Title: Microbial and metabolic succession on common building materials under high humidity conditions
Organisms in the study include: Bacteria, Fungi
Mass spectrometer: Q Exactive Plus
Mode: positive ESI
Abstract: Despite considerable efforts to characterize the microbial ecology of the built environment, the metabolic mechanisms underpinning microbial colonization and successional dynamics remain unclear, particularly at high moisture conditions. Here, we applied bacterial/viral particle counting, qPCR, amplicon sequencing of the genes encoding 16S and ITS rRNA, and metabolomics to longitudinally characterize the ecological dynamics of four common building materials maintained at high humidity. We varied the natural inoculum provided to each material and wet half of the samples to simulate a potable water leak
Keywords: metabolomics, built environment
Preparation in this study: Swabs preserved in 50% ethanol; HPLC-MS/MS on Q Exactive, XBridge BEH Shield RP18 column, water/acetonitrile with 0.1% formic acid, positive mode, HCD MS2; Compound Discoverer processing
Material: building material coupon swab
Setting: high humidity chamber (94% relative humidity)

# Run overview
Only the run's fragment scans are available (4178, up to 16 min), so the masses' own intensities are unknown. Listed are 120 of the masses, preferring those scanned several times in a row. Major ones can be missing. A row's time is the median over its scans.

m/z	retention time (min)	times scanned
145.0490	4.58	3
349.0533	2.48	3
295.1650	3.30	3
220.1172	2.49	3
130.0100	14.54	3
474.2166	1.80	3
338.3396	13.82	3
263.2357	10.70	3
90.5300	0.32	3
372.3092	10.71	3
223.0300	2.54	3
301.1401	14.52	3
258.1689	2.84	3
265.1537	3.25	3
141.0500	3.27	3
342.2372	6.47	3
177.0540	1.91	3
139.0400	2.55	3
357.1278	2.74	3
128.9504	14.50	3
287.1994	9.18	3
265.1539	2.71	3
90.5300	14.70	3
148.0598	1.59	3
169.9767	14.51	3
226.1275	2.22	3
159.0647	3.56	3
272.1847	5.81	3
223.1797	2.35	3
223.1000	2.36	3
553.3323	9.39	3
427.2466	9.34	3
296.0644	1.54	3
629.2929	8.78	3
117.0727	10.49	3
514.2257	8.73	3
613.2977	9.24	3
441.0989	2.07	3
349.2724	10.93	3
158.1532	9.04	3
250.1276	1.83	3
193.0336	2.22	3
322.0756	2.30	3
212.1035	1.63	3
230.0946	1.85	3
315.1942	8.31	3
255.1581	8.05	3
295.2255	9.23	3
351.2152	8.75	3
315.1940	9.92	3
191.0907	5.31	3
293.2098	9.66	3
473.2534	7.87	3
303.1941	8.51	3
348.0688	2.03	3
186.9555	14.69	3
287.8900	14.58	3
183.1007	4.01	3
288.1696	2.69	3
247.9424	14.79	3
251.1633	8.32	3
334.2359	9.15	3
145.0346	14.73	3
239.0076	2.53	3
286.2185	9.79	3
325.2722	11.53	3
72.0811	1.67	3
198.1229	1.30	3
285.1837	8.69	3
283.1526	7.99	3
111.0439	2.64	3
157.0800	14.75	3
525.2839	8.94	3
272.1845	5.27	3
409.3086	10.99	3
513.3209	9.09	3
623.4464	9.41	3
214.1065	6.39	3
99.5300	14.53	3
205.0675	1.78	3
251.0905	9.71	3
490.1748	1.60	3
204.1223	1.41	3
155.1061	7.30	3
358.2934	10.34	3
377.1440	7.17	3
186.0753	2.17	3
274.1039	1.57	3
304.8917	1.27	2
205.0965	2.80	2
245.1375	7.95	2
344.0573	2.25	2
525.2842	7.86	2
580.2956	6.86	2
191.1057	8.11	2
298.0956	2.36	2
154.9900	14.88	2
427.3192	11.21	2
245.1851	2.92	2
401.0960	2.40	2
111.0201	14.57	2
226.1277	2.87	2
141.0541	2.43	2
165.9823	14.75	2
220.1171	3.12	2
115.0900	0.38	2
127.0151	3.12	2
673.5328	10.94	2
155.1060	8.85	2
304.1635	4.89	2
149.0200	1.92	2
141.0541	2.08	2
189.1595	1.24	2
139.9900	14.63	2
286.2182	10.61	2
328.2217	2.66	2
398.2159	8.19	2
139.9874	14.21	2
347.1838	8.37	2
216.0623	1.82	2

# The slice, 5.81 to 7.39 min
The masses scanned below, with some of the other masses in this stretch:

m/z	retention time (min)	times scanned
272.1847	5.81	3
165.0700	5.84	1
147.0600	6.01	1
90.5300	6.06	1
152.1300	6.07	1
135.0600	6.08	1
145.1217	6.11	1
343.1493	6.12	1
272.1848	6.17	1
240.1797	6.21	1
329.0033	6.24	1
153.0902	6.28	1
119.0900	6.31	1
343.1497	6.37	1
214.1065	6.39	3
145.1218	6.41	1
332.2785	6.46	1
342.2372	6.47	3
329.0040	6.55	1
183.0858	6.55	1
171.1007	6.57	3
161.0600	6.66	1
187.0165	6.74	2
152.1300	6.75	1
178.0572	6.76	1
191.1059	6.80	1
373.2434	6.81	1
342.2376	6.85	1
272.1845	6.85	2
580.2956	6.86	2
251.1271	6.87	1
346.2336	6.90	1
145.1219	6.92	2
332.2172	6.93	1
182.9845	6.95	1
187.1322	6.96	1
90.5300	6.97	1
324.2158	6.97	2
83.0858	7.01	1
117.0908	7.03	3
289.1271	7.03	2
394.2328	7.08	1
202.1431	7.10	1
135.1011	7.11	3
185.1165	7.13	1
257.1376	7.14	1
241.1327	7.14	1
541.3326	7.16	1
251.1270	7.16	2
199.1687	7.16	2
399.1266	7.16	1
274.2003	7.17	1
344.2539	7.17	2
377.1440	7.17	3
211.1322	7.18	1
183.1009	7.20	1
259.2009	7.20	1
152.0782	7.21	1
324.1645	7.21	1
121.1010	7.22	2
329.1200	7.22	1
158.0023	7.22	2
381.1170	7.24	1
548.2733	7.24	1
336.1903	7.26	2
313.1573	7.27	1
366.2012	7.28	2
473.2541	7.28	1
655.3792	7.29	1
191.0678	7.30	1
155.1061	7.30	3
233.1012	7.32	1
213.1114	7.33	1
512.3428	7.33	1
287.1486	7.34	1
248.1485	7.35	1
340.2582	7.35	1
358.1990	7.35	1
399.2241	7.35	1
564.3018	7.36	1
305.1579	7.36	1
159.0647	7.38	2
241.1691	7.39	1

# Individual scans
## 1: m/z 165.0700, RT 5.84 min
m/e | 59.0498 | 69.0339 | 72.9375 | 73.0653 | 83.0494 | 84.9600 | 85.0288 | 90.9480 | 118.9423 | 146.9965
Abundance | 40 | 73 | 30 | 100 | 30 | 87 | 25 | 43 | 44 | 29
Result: Low-mass fragments fit 73.0653 C4H9O+, 59.0498 C3H7O+.

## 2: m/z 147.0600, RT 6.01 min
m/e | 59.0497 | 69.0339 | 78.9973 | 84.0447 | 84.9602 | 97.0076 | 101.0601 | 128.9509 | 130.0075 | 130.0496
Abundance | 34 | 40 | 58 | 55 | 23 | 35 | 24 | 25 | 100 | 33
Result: Mass differences fit C5H8 to 78.9973. Low-mass fragments fit 84.0447 C4H6NO+, 69.0339 C4H5O+, 59.0497 C3H7O+. Commonly read as 84.0447 (glutamate or glutamine fragment), though other structures fit.

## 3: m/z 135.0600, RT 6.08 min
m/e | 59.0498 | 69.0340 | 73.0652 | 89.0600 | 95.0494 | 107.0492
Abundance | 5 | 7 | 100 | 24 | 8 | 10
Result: Low-mass fragments fit 73.0652 C4H9O+.

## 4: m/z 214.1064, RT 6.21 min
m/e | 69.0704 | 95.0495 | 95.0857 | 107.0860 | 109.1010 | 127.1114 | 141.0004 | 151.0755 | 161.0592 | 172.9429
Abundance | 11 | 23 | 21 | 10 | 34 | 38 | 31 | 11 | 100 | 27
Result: C10H16NO4+; most likely C10H12O4 as [M+NH4]+. No structure assigned.
Annotated peaks: 69.0704 C5H9+; 95.0495 C6H7O+; 95.0857 C7H11+; 107.0860 C8H11+; 109.1010 C8H13+; 127.1114 C8H15O+; 151.0755 C9H11O2+; 161.0592 C10H9O2+

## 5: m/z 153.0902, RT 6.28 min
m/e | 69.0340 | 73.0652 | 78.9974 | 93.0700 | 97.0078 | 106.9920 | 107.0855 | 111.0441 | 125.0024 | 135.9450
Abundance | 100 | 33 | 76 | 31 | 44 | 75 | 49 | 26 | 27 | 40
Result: Ion formula C9H13O2+; adduct and structure open.
Annotated peaks: 69.0340 C4H5O+; 73.0652 C4H9O+; 93.0700 C7H9+; 107.0855 C8H11+; 111.0441 C6H7O2+

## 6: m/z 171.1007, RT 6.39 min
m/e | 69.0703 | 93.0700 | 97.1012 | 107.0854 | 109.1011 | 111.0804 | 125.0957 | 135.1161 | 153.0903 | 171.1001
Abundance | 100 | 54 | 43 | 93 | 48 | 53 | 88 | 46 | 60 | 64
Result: C9H15O3+; most likely C9H14O3 as [M+H]+. No structure assigned.
Candidates for C9H14O3 [M+H]+, with the chance of each: 4-hydroxybut-2-enyl 2-methylbut-2-enoate, CC=C(C)C(=O)OCC=CCO: 0.19; Myrotheciumone A, CC1C2CC(=O)OC2CC1(C)O: 0.05; none of these: 0.76
Annotated peaks: 69.0703 C5H9+; 93.0700 C7H9+; 97.1012 C7H13+; 107.0854 C8H11+; 109.1011 C8H13+; 111.0804 C7H11O+; 125.0957 C8H13O+; 153.0903 C9H13O2+; 171.1001 C9H15O3+ precursor

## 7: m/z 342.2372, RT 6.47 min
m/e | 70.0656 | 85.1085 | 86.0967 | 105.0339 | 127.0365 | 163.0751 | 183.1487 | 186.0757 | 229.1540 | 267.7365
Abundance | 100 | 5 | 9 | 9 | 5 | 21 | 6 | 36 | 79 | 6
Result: Tentatively diprotin A, CCC(C)C(N)C(=O)N1CCCC1C(=O)NC(C(=O)O)C(C)CC or a related isomer (C17H31N3O4, [M+H]+). Class: Carboxylic acids and derivatives.
Annotated peaks: 70.0656 C4H8N+; 86.0967 C5H12N+; 105.0339 C7H5O+; 163.0751 C10H11O2+; 183.1487 C10H19N2O+; 186.0757 C8H12NO4+; 229.1540 C11H21N2O3+

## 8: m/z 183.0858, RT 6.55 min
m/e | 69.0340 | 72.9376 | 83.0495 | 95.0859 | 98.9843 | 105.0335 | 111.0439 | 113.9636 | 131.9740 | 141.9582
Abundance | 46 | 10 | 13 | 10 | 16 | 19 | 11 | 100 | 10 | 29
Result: Ion formula C6H15O6+; adduct and structure open. Some main peaks are unassigned, so the spectrum may be mixed.

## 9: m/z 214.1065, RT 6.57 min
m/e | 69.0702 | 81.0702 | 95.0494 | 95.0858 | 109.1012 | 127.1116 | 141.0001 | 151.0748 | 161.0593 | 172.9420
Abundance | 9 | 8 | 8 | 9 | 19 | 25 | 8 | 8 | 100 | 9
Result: C10H16NO4+; most likely C10H12O4 as [M+NH4]+. No structure assigned.
Annotated peaks: 69.0702 C5H9+; 81.0702 C6H9+; 95.0494 C6H7O+; 95.0858 C7H11+; 109.1012 C8H13+; 127.1116 C8H15O+; 151.0748 C9H11O2+; 161.0593 C10H9O2+

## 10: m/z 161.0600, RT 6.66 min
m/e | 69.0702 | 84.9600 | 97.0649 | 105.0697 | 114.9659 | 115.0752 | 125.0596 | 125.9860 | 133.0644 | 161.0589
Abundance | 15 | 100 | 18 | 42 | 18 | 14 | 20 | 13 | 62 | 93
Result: C10H9O2+; most likely C10H8O2 as [M+H]+. No structure assigned.

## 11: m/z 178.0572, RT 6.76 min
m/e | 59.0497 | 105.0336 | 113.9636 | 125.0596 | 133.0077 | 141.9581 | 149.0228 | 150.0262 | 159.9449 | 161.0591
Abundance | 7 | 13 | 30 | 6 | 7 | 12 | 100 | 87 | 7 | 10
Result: Mass differences fit C2H4 to 150.0262.

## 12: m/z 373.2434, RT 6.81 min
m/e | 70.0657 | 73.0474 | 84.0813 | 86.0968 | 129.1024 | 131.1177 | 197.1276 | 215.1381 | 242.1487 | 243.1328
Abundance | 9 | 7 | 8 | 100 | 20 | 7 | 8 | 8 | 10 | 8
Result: C17H33N4O5+; most likely C17H32N4O5 as [M+H]+. No structure assigned.
Annotated peaks: 70.0657 C4H8N+; 84.0813 C5H10N+; 86.0968 C5H12N+; 129.1024 C6H13N2O+; 131.1177 C6H15N2O+; 197.1276 C10H17N2O2+; 215.1381 C10H19N2O3+; 242.1487 C11H20N3O3+; 243.1328 C11H19N2O4+

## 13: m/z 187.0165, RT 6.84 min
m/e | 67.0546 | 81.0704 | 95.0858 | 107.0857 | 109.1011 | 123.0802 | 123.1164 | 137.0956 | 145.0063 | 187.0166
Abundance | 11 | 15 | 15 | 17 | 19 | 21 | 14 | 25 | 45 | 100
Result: Tentatively 2-acetamido-1,3-thiazole-4-carboxylic acid, CC(=O)Nc1nc(C(=O)O)cs1 or a related isomer (C6H6N2O3S, [M+H]+).

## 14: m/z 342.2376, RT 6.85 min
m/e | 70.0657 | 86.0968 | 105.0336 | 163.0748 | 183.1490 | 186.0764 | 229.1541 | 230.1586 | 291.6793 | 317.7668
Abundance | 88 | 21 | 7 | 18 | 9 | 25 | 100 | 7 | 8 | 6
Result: diprotin A, CCC(C)C(N)C(=O)N1CCCC1C(=O)NC(C(=O)O)C(C)CC or a close isomer (C17H31N3O4, [M+H]+). Class: Carboxylic acids and derivatives.
Candidates for C17H31N3O4 [M+H]+, with the chance of each: diprotin A, CCC(C)C(N)C(=O)N1CCCC1C(=O)NC(C(=O)O)C(C)CC: 0.14; Leu-Pro-Ile, CCC(C)C(NC(=O)C1CCCN1C(=O)C(N)CC(C)C)C(=O)O: 0.04; Ile-Pro-Leu, CCC(C)C(N)C(=O)N1CCCC1C(=O)NC(CC(C)C)C(=O)O: 0.04; none of these: 0.78
Annotated peaks: 70.0657 C4H8N+; 86.0968 C5H12N+; 105.0336 C7H5O+; 163.0748 C10H11O2+; 183.1490 C10H19N2O+; 186.0764 C8H12NO4+; 229.1541 C11H21N2O3+

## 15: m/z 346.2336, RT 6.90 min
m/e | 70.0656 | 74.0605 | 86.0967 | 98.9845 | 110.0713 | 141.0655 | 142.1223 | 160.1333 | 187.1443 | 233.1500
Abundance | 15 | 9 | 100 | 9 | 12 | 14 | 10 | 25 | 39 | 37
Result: Low-mass fragments fit 160.1333 C8H18NO2+, 141.0655 C6H9N2O2+, 110.0713 C5H8N3+, 86.0967 C5H12N+, 74.0605 C3H8NO+, 70.0656 C4H8N+. Commonly read as 86.0967 (leucine or isoleucine immonium), though other structures fit.

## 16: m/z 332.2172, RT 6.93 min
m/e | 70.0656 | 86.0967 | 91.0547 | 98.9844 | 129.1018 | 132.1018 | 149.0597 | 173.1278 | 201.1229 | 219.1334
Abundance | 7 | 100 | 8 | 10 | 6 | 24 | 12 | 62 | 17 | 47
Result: C15H30N3O5+; most likely C15H29N3O5 as [M+H]+. No structure assigned.
Candidates for C15H29N3O5 [M+H]+, with the chance of each: Ile-Ser-Ile, CCC(C)C(N)C(=O)NC(CO)C(=O)NC(C(=O)O)C(C)CC: 0.11; Leu-Ser-Leu, CC(C)CC(N)C(=O)NC(CO)C(=O)NC(CC(C)C)C(=O)O: 0.06; Ile-Ser-Leu, CCC(C)C(N)C(=O)NC(CO)C(=O)NC(CC(C)C)C(=O)O: 0.04; Leu-Ser-Ile, CCC(C)C(NC(=O)C(CO)NC(=O)C(N)CC(C)C)C(=O)O: 0.04; none of these: 0.75
Annotated peaks: 70.0656 C4H8N+; 86.0967 C5H12N+; 91.0547 C7H7+; 129.1018 C6H13N2O+; 132.1018 C6H14NO2+; 149.0597 C9H9O2+; 173.1278 C8H17N2O2+; 201.1229 C9H17N2O3+; 219.1334 C9H19N2O4+

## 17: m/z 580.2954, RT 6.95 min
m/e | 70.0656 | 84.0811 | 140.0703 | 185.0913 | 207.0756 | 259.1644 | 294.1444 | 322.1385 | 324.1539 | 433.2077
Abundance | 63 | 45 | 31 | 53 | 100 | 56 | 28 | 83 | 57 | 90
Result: C27H42N5O9+; most likely C27H41N5O9 as [M+H]+. No structure assigned.
Annotated peaks: 70.0656 C4H8N+; 84.0811 C5H10N+; 140.0703 C7H10NO2+; 185.0913 C8H13N2O3+; 207.0756 C10H11N2O3+; 259.1644 C12H23N2O4+; 294.1444 C14H20N3O4+; 322.1385 C15H20N3O5+; 324.1539 C15H22N3O5+; 433.2077 C21H29N4O6+

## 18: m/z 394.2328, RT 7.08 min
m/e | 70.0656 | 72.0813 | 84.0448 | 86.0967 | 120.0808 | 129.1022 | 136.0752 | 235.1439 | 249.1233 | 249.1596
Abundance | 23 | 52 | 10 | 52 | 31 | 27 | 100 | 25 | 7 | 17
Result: C20H32N3O5+; most likely C20H31N3O5 as [M+H]+. No structure assigned.
Candidates for C20H31N3O5 [M+H]+, with the chance of each: Tyr-Val-Leu, CC(C)CC(NC(=O)C(NC(=O)C(N)Cc1ccc(O)cc1)C(C)C)C(=O)O: 0.07; Val-Tyr-Ile, CCC(C)C(NC(=O)C(Cc1ccc(O)cc1)NC(=O)C(N)C(C)C)C(=O)O: 0.03; none of these: 0.90
Annotated peaks: 70.0656 C4H8N+; 72.0813 C4H10N+; 84.0448 C4H6NO+; 86.0967 C5H12N+; 120.0808 C8H10N+; 129.1022 C6H13N2O+; 136.0752 C8H10NO+; 235.1439 C13H19N2O2+; 249.1233 C13H17N2O3+; 249.1596 C14H21N2O2+

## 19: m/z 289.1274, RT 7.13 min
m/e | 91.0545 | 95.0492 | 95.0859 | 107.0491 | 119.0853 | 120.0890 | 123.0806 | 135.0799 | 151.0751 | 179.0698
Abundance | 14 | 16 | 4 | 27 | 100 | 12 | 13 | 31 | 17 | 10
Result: C13H21O7+; most likely C13H20O7 as [M+H]+. No structure assigned.
Candidates for C13H20O7 [M+H]+, with the chance of each: COC(=O)C1=C2CC(O)C(C)(O)C2C(OC)OC1OC: 0.10; none of these: 0.90
Annotated peaks: 91.0545 C7H7+; 95.0492 C6H7O+; 95.0859 C7H11+; 107.0491 C7H7O+; 119.0853 C9H11+; 123.0806 C8H11O+; 135.0799 C9H11O+; 151.0751 C9H11O2+; 179.0698 C10H11O3+

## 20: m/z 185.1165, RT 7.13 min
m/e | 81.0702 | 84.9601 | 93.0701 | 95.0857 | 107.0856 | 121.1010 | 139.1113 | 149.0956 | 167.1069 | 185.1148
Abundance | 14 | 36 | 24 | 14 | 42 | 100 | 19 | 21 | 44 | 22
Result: Ion formula C10H17O3+; adduct and structure open.
Annotated peaks: 81.0702 C6H9+; 93.0701 C7H9+; 95.0857 C7H11+; 107.0856 C8H11+; 121.1010 C9H13+; 139.1113 C9H15O+; 149.0956 C10H13O+; 167.1069 C10H15O2+

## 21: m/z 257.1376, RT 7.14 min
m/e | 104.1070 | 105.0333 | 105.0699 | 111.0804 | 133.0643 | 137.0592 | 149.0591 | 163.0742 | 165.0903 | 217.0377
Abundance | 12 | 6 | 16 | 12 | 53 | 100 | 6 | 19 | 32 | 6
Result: C13H21O5+; most likely C13H20O5 as [M+H]+. No structure assigned.
Candidates for C13H20O5 [M+H]+, with the chance of each: 2-[4-(3-Hydroxypropyl)-2-methoxyphenoxy]-1,3-propanediol, COc1cc(CCCO)ccc1OC(CO)CO: 0.13; none of these: 0.87
Annotated peaks: 105.0333 C7H5O+; 105.0699 C8H9+; 111.0804 C7H11O+; 133.0643 C9H9O+; 137.0592 C8H9O2+; 165.0903 C10H13O2+

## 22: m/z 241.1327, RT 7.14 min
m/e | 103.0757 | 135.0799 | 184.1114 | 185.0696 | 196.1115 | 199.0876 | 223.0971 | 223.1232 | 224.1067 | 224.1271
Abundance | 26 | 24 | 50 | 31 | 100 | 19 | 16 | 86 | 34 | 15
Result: Ion formula C15H17N2O+; adduct and structure open.
Annotated peaks: 135.0799 C9H11O+; 184.1114 C13H14N+; 196.1115 C14H14N+; 223.1232 C15H15N2+; 224.1067 C15H14NO+

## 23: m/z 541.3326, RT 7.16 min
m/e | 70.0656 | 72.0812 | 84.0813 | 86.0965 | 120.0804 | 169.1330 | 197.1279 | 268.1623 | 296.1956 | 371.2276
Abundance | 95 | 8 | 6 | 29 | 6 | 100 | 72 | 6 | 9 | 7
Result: Low-mass fragments fit 120.0804 C8H10N+, 86.0965 C5H12N+, 84.0813 C5H10N+, 72.0812 C4H10N+, 70.0656 C4H8N+. Commonly read as 86.0965 (leucine or isoleucine immonium), 70.0656 (proline immonium), though other structures fit.

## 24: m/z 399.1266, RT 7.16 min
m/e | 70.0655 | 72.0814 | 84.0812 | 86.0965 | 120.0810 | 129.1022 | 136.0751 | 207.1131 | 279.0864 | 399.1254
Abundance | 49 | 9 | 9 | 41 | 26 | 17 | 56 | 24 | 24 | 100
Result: Likely Riboflavin, Cc1cc2nc3c(=O)[nH]c(=O)nc-3n(CC(O)C(O)C(O)CO)c2cc1C (C17H20N4O6, [M+Na]+). This scan alone may not settle the call.
Candidates for C17H20N4O6 [M+Na]+, with the chance of each: Riboflavin, Cc1cc2nc3c(=O)[nH]c(=O)nc-3n(CC(O)C(O)C(O)CO)c2cc1C: 0.74; none of these: 0.26
Annotated peaks: 70.0655 C4H8N+; 72.0814 C4H10N+; 84.0812 C5H10N+; 86.0965 C5H12N+; 120.0810 C8H10N+; 129.1022 C6H13N2O+; 136.0751 C8H10NO+; 207.1131 C11H15N2O2+; 399.1254 C17H20N4NaO6+ precursor

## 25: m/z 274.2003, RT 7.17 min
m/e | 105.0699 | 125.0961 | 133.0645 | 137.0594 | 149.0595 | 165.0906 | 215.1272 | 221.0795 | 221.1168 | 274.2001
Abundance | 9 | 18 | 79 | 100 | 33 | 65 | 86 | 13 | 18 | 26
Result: Ion formula probably C14H28NO4+.
Annotated peaks: 105.0699 C8H9+; 125.0961 C8H13O+; 133.0645 C9H9O+; 137.0594 C8H9O2+; 149.0595 C9H9O2+; 215.1272 C11H19O4+; 274.2001 C14H28NO4+ precursor

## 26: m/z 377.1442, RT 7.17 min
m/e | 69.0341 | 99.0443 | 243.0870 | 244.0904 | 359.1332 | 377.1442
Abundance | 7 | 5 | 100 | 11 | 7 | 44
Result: Appears at about the same time as scan 24, and the two masses fit one molecule, C17H20N4O6, as [M+Na]+ there and [M+H]+ here. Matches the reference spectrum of Riboflavin. Formula C17H20N4O6, ion [M+H]+, structure Cc1cc2nc3c(=O)[nH]c(=O)nc-3n(CC(O)C(O)C(O)CO)c2cc1C. Belongs to Pteridines and derivatives.
Annotated peaks: 69.0341 C4H5O+; 99.0443 C5H7O2+; 359.1332 C17H19N4O5+; 377.1442 C17H21N4O6+ precursor

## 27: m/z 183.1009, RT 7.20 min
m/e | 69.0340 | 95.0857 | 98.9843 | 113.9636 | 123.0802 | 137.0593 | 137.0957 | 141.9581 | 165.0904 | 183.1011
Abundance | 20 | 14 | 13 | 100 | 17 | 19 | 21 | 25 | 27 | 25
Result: Ion formula probably C10H15O3+.

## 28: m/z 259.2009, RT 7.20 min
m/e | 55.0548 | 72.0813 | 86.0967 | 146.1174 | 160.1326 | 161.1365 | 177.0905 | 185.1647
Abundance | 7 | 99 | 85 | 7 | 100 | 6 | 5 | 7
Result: C13H27N2O3+; most likely C13H26N2O3 as [M+H]+. No structure assigned. Class: Carboxylic acids and derivatives.
Candidates for C13H26N2O3 [M+H]+, with the chance of each: CCOC(=O)C(NC(=O)C(N)C(C)C)C(C)CC (in silico): 0.13; none of these: 0.87
Annotated peaks: 55.0548 C4H7+; 72.0813 C4H10N+; 86.0967 C5H12N+; 146.1174 C7H16NO2+; 160.1326 C8H18NO2+; 185.1647 C10H21N2O+

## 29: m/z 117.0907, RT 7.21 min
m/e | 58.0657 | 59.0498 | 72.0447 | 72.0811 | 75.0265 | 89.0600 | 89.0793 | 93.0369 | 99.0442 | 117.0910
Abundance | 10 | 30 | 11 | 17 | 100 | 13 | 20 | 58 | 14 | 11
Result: C6H13O2+; most likely C6H12O2 as [M+H]+. No structure assigned. Some main peaks are unassigned, so the spectrum may be mixed.

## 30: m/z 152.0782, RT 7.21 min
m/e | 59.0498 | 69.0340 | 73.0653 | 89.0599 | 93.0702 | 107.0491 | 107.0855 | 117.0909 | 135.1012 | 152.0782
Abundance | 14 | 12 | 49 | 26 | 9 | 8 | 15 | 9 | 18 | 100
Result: Low-mass fragments fit 73.0653 C4H9O+, 69.0340 C4H5O+, 59.0498 C3H7O+.

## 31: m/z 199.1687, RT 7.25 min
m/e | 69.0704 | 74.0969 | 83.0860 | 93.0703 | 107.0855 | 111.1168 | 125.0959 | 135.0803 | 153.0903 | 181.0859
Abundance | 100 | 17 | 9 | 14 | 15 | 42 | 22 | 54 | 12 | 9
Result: C12H23O2+; most likely C12H22O2 as [M+H]+. No structure assigned.
Annotated peaks: 69.0704 C5H9+; 83.0860 C6H11+; 93.0703 C7H9+; 107.0855 C8H11+; 111.1168 C8H15+; 125.0959 C8H13O+

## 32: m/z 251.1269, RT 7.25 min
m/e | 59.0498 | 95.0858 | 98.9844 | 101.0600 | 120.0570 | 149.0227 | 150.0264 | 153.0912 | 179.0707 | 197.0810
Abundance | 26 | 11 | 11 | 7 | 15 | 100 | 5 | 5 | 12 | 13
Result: C14H19O4+; most likely C14H18O4 as [M+H]+. No structure assigned. Class: Benzene and substituted derivatives.
Candidates for C14H18O4 [M+H]+, with the chance of each: Dipropyl phthalate, CCCOC(=O)c1ccccc1C(=O)OCCC: 0.14; 2-O-butyl 1-O-ethyl benzene-1,2-dicarboxylate, CCCCOC(=O)c1ccccc1C(=O)OCC: 0.07; Diisopropyl phthalate, CC(C)OC(=O)c1ccccc1C(=O)OC(C)C: 0.04; none of these: 0.75
Annotated peaks: 59.0498 C3H7O+; 95.0858 C7H11+; 101.0600 C5H9O2+; 120.0570 C8H8O+•; 149.0227 C8H5O3+; 153.0912 C9H13O2+; 179.0707 C10H11O3+; 197.0810 C10H13O4+

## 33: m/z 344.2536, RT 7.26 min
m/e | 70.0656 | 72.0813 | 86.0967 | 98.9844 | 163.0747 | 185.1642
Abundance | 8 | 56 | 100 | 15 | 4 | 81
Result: C17H34N3O4+; most likely C17H33N3O4 as [M+H]+. No structure assigned. Class: Polypeptides.
Annotated peaks: 70.0656 C4H8N+; 72.0813 C4H10N+; 86.0967 C5H12N+; 163.0747 C10H11O2+; 185.1642 C10H21N2O+

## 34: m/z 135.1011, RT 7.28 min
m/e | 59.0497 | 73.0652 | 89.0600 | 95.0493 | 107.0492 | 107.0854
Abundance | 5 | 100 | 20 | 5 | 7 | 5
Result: Likely 2-(2-Ethoxyethoxy)ethanol, CCOCCOCCO (C6H14O3, [M+H]+). Class: Organooxygen compounds.
Candidates for C6H14O3 [M+H]+, with the chance of each: 2-(2-Ethoxyethoxy)ethanol, CCOCCOCCO: 0.80; none of these: 0.20
Annotated peaks: 59.0497 C3H7O+; 73.0652 C4H9O+ from *CCOCC; 89.0600 C4H9O2+

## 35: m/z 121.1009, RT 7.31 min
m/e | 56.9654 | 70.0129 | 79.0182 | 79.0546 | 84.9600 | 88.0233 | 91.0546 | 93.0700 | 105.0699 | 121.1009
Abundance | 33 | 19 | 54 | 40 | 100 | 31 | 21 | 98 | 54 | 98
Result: Ion formula C9H13+; adduct and structure open. This scan alone may not settle the call.

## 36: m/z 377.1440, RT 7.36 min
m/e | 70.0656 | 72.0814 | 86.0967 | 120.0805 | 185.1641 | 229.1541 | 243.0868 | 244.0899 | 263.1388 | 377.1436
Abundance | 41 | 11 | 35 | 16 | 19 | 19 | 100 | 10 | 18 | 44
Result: Elutes with scan 24, and together they fit one molecule, C17H20N4O6, as [M+Na]+ there and [M+H]+ here. [M+H]+ of C17H20N4O6; best candidate, uncertain: Riboflavin, Cc1cc2nc3c(=O)[nH]c(=O)nc-3n(CC(O)C(O)C(O)CO)c2cc1C. Class: Pteridines and derivatives.
Candidates for C17H20N4O6 [M+H]+, with the chance of each: Riboflavin, Cc1cc2nc3c(=O)[nH]c(=O)nc-3n(CC(O)C(O)C(O)CO)c2cc1C: 0.57; Cc1cccc2c1nc1c(=O)n(C)c(=O)nc-1n2CC(O)C(O)C(O)CO: 0.11; Cc1cc2nc3[nH]c(=O)n(CC(O)C(O)C(O)CO)c(=O)c3nc2cc1C: 0.11; Cc1cc2nc(-c3nnco3)c(=O)n(CC(O)C(O)C(O)CO)c2cc1C: 0.08; none of these: 0.13
Annotated peaks: 70.0656 C4H8N+; 72.0814 C4H10N+; 86.0967 C5H12N+; 120.0805 C8H10N+; 263.1388 C14H19N2O3+; 377.1436 C17H21N4O6+ precursor

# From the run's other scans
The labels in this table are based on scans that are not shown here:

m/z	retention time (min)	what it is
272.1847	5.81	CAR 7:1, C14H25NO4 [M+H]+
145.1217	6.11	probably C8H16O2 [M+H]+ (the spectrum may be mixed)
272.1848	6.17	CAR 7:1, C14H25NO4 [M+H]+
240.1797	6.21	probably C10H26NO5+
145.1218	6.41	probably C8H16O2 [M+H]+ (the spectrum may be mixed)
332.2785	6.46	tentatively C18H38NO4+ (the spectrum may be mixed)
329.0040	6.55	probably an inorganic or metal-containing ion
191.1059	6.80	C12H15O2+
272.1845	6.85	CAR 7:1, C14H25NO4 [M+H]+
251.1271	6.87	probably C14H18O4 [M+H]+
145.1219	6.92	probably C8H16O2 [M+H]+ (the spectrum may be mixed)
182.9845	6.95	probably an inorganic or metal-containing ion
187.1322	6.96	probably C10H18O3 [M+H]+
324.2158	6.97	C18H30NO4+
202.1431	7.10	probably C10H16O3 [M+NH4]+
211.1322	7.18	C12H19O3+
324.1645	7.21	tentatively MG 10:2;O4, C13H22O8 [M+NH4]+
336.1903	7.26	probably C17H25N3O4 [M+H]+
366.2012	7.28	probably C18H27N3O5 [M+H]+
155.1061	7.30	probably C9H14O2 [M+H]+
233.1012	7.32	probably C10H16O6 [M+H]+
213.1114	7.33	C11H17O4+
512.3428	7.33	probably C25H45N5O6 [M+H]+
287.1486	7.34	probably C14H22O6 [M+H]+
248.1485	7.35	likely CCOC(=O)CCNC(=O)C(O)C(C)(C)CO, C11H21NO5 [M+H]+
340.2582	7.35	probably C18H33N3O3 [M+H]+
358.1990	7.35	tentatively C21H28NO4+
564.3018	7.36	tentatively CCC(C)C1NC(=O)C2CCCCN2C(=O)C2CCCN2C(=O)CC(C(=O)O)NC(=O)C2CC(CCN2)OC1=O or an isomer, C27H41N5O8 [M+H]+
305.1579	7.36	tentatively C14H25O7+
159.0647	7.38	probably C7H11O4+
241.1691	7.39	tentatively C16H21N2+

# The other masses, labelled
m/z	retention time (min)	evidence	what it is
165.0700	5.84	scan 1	unknown
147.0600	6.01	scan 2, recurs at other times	unknown (perhaps background, or a peak's tail)
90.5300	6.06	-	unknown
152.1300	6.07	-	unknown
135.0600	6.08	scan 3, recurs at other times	unknown (perhaps background, or a peak's tail)
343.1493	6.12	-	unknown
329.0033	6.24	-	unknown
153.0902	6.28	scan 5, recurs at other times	C9H13O2+ (perhaps background, or a peak's tail)
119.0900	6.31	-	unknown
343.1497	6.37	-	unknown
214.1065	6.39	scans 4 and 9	probably C10H12O4 [M+NH4]+
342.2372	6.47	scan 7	tentatively diprotin A or an isomer, C17H31N3O4 [M+H]+
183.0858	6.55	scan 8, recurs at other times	probably C6H15O6+ (the spectrum may be mixed) (perhaps background, or a peak's tail)
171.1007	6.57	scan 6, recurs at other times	probably C9H14O3 [M+H]+ (perhaps background, or a peak's tail)
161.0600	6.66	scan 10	probably C10H8O2 [M+H]+
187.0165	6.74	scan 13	tentatively 2-acetamido-1,3-thiazole-4-carboxylic acid or an isomer, C6H6N2O3S [M+H]+
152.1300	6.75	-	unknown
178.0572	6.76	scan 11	unknown
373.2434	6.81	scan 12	probably C17H32N4O5 [M+H]+
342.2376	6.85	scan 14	diprotin A or an isomer, C17H31N3O4 [M+H]+
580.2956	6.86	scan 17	probably C27H41N5O9 [M+H]+
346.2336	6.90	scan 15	unknown
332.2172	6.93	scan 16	probably C15H29N3O5 [M+H]+
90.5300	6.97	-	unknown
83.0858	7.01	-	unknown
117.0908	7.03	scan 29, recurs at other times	probably C6H12O2 [M+H]+ (the spectrum may be mixed) (perhaps background, or a peak's tail)
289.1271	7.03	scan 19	probably C13H20O7 [M+H]+
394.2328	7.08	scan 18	probably C20H31N3O5 [M+H]+
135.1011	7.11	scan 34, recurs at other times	likely 2-(2-Ethoxyethoxy)ethanol, C6H14O3 [M+H]+, usually a lab contaminant (perhaps background, or a peak's tail)
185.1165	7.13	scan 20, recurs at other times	C10H17O3+ (perhaps background, or a peak's tail)
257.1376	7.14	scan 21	probably C13H20O5 [M+H]+
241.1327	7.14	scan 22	C15H17N2O+
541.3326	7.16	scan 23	unknown
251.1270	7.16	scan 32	probably C14H18O4 [M+H]+
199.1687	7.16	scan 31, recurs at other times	probably C12H22O2 [M+H]+ (perhaps background, or a peak's tail)
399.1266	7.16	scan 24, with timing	probably [M+Na]+ of the molecule that gives 377.1440 (putatively Riboflavin)
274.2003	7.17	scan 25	tentatively C14H28NO4+
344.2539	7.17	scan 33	probably C17H33N3O4 [M+H]+
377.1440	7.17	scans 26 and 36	putatively Riboflavin, C17H20N4O6 [M+H]+
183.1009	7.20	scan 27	tentatively C10H15O3+
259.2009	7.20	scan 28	probably C13H26N2O3 [M+H]+
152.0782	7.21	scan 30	unknown
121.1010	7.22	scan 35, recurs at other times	probably C9H13+ (perhaps background, or a peak's tail)
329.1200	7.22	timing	probably [M+Na]+ of the molecule that gives 324.1645 (tentatively MG 10:2;O4)
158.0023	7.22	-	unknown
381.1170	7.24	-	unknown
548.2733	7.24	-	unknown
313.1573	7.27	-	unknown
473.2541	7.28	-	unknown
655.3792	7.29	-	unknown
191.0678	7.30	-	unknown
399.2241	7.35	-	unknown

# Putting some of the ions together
- At 7.17 min, 2 masses probably come from one molecule, putatively Riboflavin (C17H20N4O6): 377.1440 [M+H]+ and 399.1266 [M+Na]+.
- At 7.21 min, 2 masses probably come from one molecule, tentatively MG 10:2;O4 (C13H22O8): 324.1645 [M+NH4]+ and 329.1200 [M+Na]+.